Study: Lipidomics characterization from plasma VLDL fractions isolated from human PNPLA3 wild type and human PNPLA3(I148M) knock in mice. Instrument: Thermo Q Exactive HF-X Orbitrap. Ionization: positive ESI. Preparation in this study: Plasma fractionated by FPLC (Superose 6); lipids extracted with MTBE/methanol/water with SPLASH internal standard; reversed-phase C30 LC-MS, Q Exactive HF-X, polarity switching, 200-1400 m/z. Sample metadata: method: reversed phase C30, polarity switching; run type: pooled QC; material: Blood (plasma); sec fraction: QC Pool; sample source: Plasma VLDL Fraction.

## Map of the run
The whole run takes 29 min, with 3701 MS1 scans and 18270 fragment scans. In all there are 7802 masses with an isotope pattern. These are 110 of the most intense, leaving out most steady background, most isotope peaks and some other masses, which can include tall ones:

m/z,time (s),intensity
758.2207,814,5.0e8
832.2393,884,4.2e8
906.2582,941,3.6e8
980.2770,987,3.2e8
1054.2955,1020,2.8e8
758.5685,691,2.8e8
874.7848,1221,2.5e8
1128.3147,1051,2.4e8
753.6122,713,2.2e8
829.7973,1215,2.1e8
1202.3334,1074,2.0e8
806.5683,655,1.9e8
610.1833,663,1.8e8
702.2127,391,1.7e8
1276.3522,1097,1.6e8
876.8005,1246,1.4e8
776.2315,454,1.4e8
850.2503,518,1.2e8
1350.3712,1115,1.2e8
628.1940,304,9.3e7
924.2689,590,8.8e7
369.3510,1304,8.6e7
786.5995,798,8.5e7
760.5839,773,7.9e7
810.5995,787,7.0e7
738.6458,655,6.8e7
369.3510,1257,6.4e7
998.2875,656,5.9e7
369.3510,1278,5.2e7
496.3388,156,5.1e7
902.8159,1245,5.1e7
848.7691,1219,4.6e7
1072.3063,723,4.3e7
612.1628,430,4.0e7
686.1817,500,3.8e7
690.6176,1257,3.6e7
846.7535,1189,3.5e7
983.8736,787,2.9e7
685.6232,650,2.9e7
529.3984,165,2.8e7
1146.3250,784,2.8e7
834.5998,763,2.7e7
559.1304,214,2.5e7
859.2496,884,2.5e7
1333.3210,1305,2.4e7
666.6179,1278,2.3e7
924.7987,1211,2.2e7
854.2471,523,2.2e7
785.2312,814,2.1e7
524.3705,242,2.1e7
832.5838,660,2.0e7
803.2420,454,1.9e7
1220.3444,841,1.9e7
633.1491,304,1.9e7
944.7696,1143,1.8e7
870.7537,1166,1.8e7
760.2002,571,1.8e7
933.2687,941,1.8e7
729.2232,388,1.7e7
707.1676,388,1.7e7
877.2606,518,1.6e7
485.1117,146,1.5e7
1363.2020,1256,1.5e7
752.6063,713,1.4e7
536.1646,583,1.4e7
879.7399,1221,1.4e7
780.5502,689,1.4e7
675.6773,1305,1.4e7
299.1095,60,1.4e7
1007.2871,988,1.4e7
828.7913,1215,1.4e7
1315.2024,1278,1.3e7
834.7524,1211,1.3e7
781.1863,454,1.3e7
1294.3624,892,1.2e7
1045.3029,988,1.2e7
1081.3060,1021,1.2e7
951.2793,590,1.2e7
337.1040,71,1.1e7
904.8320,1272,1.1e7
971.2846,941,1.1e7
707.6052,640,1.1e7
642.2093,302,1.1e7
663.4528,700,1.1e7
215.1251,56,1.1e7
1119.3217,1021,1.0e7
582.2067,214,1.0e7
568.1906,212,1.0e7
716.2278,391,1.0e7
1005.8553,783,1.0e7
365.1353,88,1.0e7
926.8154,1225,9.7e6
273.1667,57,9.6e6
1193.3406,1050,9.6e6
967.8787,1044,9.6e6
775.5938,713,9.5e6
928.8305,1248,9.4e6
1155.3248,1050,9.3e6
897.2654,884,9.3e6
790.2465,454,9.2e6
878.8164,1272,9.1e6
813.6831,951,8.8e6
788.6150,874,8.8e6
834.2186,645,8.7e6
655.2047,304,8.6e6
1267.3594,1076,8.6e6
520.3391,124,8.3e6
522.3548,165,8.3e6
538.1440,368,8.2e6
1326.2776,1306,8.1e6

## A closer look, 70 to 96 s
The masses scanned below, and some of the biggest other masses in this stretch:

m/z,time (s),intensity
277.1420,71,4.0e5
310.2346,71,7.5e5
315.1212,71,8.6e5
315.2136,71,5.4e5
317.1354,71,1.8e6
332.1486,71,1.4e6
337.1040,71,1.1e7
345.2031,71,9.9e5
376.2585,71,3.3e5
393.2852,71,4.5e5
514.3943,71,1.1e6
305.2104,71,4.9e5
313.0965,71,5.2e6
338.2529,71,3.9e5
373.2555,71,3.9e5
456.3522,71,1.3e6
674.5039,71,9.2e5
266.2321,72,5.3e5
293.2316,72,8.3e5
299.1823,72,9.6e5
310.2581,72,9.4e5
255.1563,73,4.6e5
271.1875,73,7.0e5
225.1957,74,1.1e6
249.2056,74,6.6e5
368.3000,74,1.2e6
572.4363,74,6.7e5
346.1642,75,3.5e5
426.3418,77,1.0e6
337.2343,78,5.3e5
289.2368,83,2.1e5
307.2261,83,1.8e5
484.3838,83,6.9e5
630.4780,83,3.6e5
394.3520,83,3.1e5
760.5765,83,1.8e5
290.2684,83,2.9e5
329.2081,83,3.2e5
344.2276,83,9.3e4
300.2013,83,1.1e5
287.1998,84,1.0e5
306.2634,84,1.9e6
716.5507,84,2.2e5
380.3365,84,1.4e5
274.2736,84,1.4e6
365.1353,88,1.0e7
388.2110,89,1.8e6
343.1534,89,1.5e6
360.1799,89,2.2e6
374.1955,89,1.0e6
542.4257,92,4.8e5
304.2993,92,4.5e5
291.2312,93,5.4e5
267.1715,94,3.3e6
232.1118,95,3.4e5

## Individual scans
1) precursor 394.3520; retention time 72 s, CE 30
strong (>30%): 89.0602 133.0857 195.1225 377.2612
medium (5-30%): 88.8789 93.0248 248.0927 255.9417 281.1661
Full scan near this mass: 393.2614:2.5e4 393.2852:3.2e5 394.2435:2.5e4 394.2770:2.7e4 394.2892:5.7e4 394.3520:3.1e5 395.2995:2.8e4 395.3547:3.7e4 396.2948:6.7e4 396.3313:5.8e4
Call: Ion formula probably C21H48NO5+. Estimated probability 0.52.
Fragment ions: 195.1225 C8H19O5+
Ranked candidates for C21H44O5 [M+NH4]+: 0.23 2-[2-[2-(2-tridecoxyethoxy)ethoxy]ethoxy]ethanol, CCCCCCCCCCCCCOCCOCCOCCOCCO | 0.77 something else

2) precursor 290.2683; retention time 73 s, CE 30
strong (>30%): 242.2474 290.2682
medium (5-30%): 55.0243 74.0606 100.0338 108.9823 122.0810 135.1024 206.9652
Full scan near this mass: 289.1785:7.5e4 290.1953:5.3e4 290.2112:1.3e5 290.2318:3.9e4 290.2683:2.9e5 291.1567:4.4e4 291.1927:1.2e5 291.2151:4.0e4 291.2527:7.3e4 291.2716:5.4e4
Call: Ion formula probably C16H36NO3+. The call may need more than this one scan. Estimated probability 0.83.
Fragment ions: 74.0606 C3H8NO+ | 122.0810 C4H12NO3+ | 135.1024 C6H15O3+ | 242.2474 C15H32NO+ (loss of CH4O2) | 290.2682 C16H36NO3+ precursor
Ranked candidates for C16H35NO3 [M+H]+: 0.39 N,N-bis(2-hydroxyethyl)dodecan-1-amine oxide, CCCCCCCCCCCC[N+]([O-])(CCO)CCO | 0.61 something else

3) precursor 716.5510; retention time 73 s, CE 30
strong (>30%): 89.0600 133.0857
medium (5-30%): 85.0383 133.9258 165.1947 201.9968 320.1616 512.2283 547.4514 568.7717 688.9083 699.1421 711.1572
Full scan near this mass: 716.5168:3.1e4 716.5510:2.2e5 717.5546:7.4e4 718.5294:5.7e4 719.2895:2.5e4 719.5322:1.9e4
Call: Small ions: 133.0857 C6H13O3+, 89.0600 C4H9O2+. Commonly read as 133.0857 (polyethylene glycol unit), 89.0600 (polyethylene glycol unit), though other structures fit. Formula: undetermined. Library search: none.

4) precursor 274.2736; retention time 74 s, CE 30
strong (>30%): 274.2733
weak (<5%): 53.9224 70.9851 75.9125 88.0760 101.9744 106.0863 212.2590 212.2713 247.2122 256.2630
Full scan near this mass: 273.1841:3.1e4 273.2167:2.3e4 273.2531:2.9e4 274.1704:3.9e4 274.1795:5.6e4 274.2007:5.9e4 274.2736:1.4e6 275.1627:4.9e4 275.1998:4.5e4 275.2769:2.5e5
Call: Ion formula probably C16H36NO2+.

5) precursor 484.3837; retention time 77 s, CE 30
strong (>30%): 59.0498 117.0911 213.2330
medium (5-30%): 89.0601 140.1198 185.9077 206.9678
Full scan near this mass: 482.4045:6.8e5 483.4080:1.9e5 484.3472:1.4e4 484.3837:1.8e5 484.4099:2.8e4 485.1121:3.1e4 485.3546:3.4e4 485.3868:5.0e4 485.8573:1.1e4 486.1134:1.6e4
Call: Small ions: 117.0911 C6H13O2+, 89.0601 C4H9O2+. Commonly read as 89.0601 (polyethylene glycol unit), though other structures fit. Formula: undetermined. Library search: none.

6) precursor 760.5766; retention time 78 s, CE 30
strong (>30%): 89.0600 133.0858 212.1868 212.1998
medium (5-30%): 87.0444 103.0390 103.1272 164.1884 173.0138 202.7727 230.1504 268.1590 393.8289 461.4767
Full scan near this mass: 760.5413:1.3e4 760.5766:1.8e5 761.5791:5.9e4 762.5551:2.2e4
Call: Small ions: 133.0858 C6H13O3+, 103.0390 C4H7O3+, 89.0600 C4H9O2+, 87.0444 C4H7O2+. Commonly read as 133.0858 (polyethylene glycol unit), 89.0600 (polyethylene glycol unit), though other structures fit. Formula: undetermined. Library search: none.

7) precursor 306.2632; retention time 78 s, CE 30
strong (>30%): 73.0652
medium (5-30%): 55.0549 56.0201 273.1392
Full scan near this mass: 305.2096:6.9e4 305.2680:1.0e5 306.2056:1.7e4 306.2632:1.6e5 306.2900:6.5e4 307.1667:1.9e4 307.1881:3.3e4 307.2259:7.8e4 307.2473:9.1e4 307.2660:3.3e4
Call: Composition C16H36NO4+; not identified further. Estimated probability 0.91.
Fragment ions: 55.0549 C4H7+ | 73.0652 C4H9O+

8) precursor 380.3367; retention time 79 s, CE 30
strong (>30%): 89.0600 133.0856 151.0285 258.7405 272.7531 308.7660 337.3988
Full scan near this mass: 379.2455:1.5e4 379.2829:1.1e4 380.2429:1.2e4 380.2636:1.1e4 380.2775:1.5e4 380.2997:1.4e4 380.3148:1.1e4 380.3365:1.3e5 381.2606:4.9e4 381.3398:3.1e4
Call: [M+NH4]+ of C20H42O5; a weak lead is 3,6,9,12-Tetraoxatetracosan-1-ol, CCCCCCCCCCCCOCCOCCOCCOCCO or something close to it. Much of the strong signal is not assigned to this ion.

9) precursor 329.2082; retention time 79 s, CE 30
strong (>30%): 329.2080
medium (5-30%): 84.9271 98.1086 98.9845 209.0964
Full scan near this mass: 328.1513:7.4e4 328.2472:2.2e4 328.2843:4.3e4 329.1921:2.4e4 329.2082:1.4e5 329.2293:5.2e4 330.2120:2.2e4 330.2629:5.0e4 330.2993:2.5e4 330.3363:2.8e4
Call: Ion formula probably C19H30NaO3+. Another ion of the same compound would help confirm this.

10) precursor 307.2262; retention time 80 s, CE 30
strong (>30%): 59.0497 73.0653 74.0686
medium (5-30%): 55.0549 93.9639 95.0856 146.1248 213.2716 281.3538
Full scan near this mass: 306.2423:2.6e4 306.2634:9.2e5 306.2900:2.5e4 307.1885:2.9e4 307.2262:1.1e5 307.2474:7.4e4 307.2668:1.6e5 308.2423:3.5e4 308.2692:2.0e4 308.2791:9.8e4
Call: Ion formula probably C19H31O3+. Estimated probability 0.85. The spectrum may be mixed.
Fragment ions: 55.0549 C4H7+ | 59.0497 C3H7O+ | 73.0653 C4H9O+ | 95.0856 C7H11+

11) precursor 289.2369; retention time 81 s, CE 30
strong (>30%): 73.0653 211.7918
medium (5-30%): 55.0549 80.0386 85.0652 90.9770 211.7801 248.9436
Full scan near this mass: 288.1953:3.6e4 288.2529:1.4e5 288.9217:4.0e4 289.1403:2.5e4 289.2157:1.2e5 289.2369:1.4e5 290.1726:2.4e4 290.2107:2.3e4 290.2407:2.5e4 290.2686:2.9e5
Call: Ion formula probably C16H33O4+. Estimated probability 0.89. The spectrum may be mixed.
Fragment ions: 55.0549 C4H7+ | 73.0653 C4H9O+ | 85.0652 C5H9O+
Ranked candidates for C16H32O4 [M+H]+: 0.11 3-methyl-1-[4-(4-propan-2-yloxybutoxy)butoxy]butan-2-one, CC(C)OCCCCOCCCCOCC(=O)C(C)C | 0.10 CC(C)CCOC(C)C(C)OCCOCC(=O)C(C)C | 0.05 4-[4-[4-(2-methylprop-2-enoxy)butoxy]butoxy]butan-1-ol, C=C(C)COCCCCOCCCCOCCCCO | 0.74 something else

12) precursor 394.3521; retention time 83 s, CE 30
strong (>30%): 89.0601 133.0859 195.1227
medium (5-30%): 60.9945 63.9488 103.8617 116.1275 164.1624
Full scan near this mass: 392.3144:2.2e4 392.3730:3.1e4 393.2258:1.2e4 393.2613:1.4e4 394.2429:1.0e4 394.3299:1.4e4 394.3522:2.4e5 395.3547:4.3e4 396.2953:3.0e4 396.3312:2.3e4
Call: Likely formula C21H44O5 ([M+NH4]+, ion C21H48NO5+). Estimated probability 0.94.
Fragment ions: 195.1227 C8H19O5+
Ranked candidates for C21H44O5 [M+NH4]+: 0.09 2-[2-[2-(2-tridecoxyethoxy)ethoxy]ethoxy]ethanol, CCCCCCCCCCCCCOCCOCCOCCOCCO | 0.06 2-[2-[2-(2-tridecan-7-yloxyethoxy)ethoxy]ethoxy]ethanol, CCCCCCC(CCCCCC)OCCOCCOCCOCCO | 0.04 CCCCCCCCCCCC(C)OCCOCCOCCOCCO (in silico) | 0.81 something else

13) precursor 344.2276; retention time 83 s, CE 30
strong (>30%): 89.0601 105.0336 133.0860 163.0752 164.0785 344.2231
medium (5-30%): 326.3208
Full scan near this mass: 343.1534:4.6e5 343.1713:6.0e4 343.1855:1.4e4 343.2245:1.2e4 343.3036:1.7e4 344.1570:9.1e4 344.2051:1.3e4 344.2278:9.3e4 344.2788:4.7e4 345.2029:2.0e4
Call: Composition C14H34NO8+; not identified further. Estimated probability 0.99. The spectrum may be mixed.
Fragment ions: 89.0601 C4H9O2+ | 105.0336 C7H5O+ | 133.0860 C6H13O3+ | 163.0752 C10H11O2+

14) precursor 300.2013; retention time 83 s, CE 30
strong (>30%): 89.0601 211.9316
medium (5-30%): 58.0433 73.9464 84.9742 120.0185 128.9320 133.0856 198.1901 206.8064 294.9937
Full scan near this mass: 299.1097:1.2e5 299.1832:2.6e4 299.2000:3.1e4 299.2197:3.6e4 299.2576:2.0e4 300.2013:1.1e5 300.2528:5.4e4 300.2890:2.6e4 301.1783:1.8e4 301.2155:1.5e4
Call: Ion formula probably C12H30NO7+. Another ion of the same compound would help confirm this. Much of the strong signal is not assigned to this ion.

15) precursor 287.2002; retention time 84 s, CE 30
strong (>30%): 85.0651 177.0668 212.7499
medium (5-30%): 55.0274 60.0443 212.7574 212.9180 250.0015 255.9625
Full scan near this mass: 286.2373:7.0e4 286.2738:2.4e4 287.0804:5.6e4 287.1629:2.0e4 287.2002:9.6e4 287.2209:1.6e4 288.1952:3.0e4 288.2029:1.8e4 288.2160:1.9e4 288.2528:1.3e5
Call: Small ions: 85.0651 C5H9O+, 60.0443 C2H6NO+. Formula: undetermined. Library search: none. The spectrum may be mixed.

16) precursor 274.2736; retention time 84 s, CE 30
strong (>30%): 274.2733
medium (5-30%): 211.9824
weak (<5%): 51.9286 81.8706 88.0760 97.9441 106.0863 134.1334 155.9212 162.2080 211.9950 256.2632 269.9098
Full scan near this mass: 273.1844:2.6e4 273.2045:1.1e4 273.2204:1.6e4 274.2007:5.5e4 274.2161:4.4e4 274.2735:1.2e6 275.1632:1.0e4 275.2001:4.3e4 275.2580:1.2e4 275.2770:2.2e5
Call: Ion formula probably C16H36NO2+.

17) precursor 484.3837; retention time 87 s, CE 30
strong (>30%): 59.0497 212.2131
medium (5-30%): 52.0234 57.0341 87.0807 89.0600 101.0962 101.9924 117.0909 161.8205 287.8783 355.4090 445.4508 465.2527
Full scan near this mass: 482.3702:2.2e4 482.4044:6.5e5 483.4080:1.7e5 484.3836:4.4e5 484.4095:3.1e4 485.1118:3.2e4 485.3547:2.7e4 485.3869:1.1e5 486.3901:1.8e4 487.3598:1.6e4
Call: Small ions: 117.0909 C6H13O2+, 101.0962 C6H13O+, 89.0600 C4H9O2+, 87.0807 C5H11O+, 59.0497 C3H7O+. Formula: undetermined. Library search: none.

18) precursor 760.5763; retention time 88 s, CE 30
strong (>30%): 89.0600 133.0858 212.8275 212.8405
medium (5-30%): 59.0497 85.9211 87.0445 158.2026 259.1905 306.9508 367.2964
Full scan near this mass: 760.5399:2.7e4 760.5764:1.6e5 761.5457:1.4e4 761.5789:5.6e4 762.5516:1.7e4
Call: Ion formula probably C38H82NO13+. Estimated probability 0.55.
Fragment ions: 59.0497 C3H7O+ | 87.0445 C4H7O2+ | 89.0600 C4H9O2+ | 133.0858 C6H13O3+ | 259.1905 C14H27O4+
Ranked candidates for C38H78O13 [M+NH4]+: 0.16 CCCCCCCCCCCCCCOCCOCCOCCOCCOCCOCCOCCOCCOCCOCCOCCOCCO | 0.84 something else

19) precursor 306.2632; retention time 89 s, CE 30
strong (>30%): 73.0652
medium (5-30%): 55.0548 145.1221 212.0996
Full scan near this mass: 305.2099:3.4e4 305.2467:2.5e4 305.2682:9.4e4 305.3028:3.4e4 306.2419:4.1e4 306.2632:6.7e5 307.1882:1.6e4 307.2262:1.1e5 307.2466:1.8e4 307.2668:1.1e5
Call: Ion formula probably C16H36NO4+. Estimated probability 0.66.
Fragment ions: 55.0548 C4H7+ | 73.0652 C4H9O+ | 145.1221 C8H17O2+
Ranked candidates for C16H32O4 [M+NH4]+: 0.18 1,6,11,16-tetraoxacycloicosane, C1CCOCCCCOCCCCOCCCCOC1 | 0.82 something else

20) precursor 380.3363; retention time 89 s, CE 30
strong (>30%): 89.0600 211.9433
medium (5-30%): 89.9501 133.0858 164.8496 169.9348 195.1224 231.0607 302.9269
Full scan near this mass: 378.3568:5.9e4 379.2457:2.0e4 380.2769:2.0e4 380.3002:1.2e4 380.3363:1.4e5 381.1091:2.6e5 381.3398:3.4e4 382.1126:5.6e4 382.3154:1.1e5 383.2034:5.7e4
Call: Ion formula probably C20H46NO5+. The call may need more than this one scan. Much of the strong signal is not assigned to this ion.

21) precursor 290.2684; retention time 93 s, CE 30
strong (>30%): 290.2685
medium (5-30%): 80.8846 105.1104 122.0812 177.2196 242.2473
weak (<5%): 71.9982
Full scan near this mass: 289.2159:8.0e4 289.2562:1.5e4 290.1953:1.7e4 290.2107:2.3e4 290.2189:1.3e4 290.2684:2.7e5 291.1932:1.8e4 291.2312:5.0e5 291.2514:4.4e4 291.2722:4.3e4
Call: [M+H]+ of C16H35NO3; a weak lead is N,N-bis(2-hydroxyethyl)dodecan-1-amine oxide, CCCCCCCCCCCC[N+]([O-])(CCO)CCO or something close to it. Estimated probability 0.50. Class: Organonitrogen compounds. This scan alone may not settle the call.
Fragment ions: 122.0812 C4H12NO3+ | 242.2473 C15H32NO+ (loss of CH4O2) | 290.2685 C16H36NO3+ precursor

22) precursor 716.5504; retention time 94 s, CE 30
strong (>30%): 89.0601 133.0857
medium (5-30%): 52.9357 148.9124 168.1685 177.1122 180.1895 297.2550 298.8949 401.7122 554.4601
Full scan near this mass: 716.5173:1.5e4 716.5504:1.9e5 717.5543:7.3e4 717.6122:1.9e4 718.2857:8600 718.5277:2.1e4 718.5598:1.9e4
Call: Likely formula C36H74O12 ([M+NH4]+, ion C36H78NO12+). This scan alone may not settle the call. Estimated probability 0.72.
Fragment ions: 89.0601 C4H9O2+ | 133.0857 C6H13O3+ | 177.1122 C8H17O4+
Ranked candidates for C36H74O12 [M+NH4]+: 0.33 CCCCCCCCCCCCCCOCCOCCOCCOCCOCCOCCOCCOCCOCCOCCOCCO | 0.67 something else

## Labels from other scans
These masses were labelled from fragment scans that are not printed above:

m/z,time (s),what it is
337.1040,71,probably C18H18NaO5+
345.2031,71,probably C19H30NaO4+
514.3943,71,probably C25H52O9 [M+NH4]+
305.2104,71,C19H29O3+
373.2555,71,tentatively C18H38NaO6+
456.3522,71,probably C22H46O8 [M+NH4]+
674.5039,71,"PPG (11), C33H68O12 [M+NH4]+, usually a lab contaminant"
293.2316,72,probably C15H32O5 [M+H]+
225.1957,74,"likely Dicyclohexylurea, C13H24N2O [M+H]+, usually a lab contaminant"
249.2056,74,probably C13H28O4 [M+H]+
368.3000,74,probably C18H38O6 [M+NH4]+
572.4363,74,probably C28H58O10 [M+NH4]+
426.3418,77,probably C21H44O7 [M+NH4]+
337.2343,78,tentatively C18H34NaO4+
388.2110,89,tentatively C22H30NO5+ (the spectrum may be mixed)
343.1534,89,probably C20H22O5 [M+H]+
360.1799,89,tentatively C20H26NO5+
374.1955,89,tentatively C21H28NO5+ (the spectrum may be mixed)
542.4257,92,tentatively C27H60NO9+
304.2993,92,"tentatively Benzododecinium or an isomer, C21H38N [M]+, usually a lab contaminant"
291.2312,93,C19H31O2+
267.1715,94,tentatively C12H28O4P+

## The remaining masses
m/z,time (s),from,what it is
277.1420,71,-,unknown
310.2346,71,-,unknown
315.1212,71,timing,probably [M+H]+ of the molecule that gives 337.1040 (C18H18O5)
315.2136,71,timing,probably [M+Na]+ of the molecule that gives 293.2316 (C15H32O5)
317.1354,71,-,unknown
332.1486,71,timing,probably [M+NH4]+ of the molecule that gives 337.1040 (C18H18O5)
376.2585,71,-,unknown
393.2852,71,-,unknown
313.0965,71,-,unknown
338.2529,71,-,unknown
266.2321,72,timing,probably [M+NH4]+ of the molecule that gives 249.2056 (C13H28O4)
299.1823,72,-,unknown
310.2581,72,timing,probably [M+NH4]+ of the molecule that gives 293.2316 (C15H32O5)
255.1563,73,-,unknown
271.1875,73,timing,probably [M+Na]+ of the molecule that gives 249.2056 (C13H28O4)
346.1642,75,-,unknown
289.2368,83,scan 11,tentatively C16H33O4+ (the spectrum may be mixed)
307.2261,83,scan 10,tentatively C19H31O3+ (the spectrum may be mixed)
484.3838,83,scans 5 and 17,unknown
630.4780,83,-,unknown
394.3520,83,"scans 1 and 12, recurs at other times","probably C21H44O5 [M+NH4]+ (perhaps background, or a peak's tail)"
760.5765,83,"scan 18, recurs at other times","tentatively C38H82NO13+ (perhaps background, or a peak's tail)"
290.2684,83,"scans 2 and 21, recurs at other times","tentatively N,N-bis(2-hydroxyethyl)dodecan-1-amine oxide or an isomer, C16H35NO3 [M+H]+, usually a lab contaminant (perhaps background, or a peak's tail)"
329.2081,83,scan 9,tentatively C19H30NaO3+
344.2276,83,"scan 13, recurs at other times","C14H34NO8+ (the spectrum may be mixed) (perhaps background, or a peak's tail)"
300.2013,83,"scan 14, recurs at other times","tentatively C12H30NO7+ (the spectrum may be mixed) (perhaps background, or a peak's tail)"
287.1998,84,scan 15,unknown
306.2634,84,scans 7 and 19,C16H36NO4+
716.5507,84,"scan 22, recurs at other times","probably C36H74O12 [M+NH4]+ (perhaps background, or a peak's tail)"
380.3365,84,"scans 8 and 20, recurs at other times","tentatively 3,6,9,12-Tetraoxatetracosan-1-ol or an isomer, C20H42O5 [M+NH4]+ (the spectrum may be mixed), usually a lab contaminant (perhaps background, or a peak's tail)"
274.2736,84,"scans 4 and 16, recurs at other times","tentatively C16H36NO2+ (perhaps background, or a peak's tail)"
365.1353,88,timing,probably [M+Na]+ of the molecule that gives 343.1534 (C20H22O5)
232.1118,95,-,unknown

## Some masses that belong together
- At 71 s, 3 masses probably come from one molecule, C18H18O5: 337.1040 [M+Na]+, 315.1212 [M+H]+ and 332.1486 [M+NH4]+.
- At 72 s, 3 masses probably come from one molecule, C15H32O5: 293.2316 [M+H]+, 315.2136 [M+Na]+ and 310.2581 [M+NH4]+.
- At 74 s, 3 masses probably come from one molecule, C13H28O4: 249.2056 [M+H]+, 271.1875 [M+Na]+ and 266.2321 [M+NH4]+.
- At 89 s, 2 masses probably come from one molecule, C20H22O5: 343.1534 [M+H]+ and 365.1353 [M+Na]+.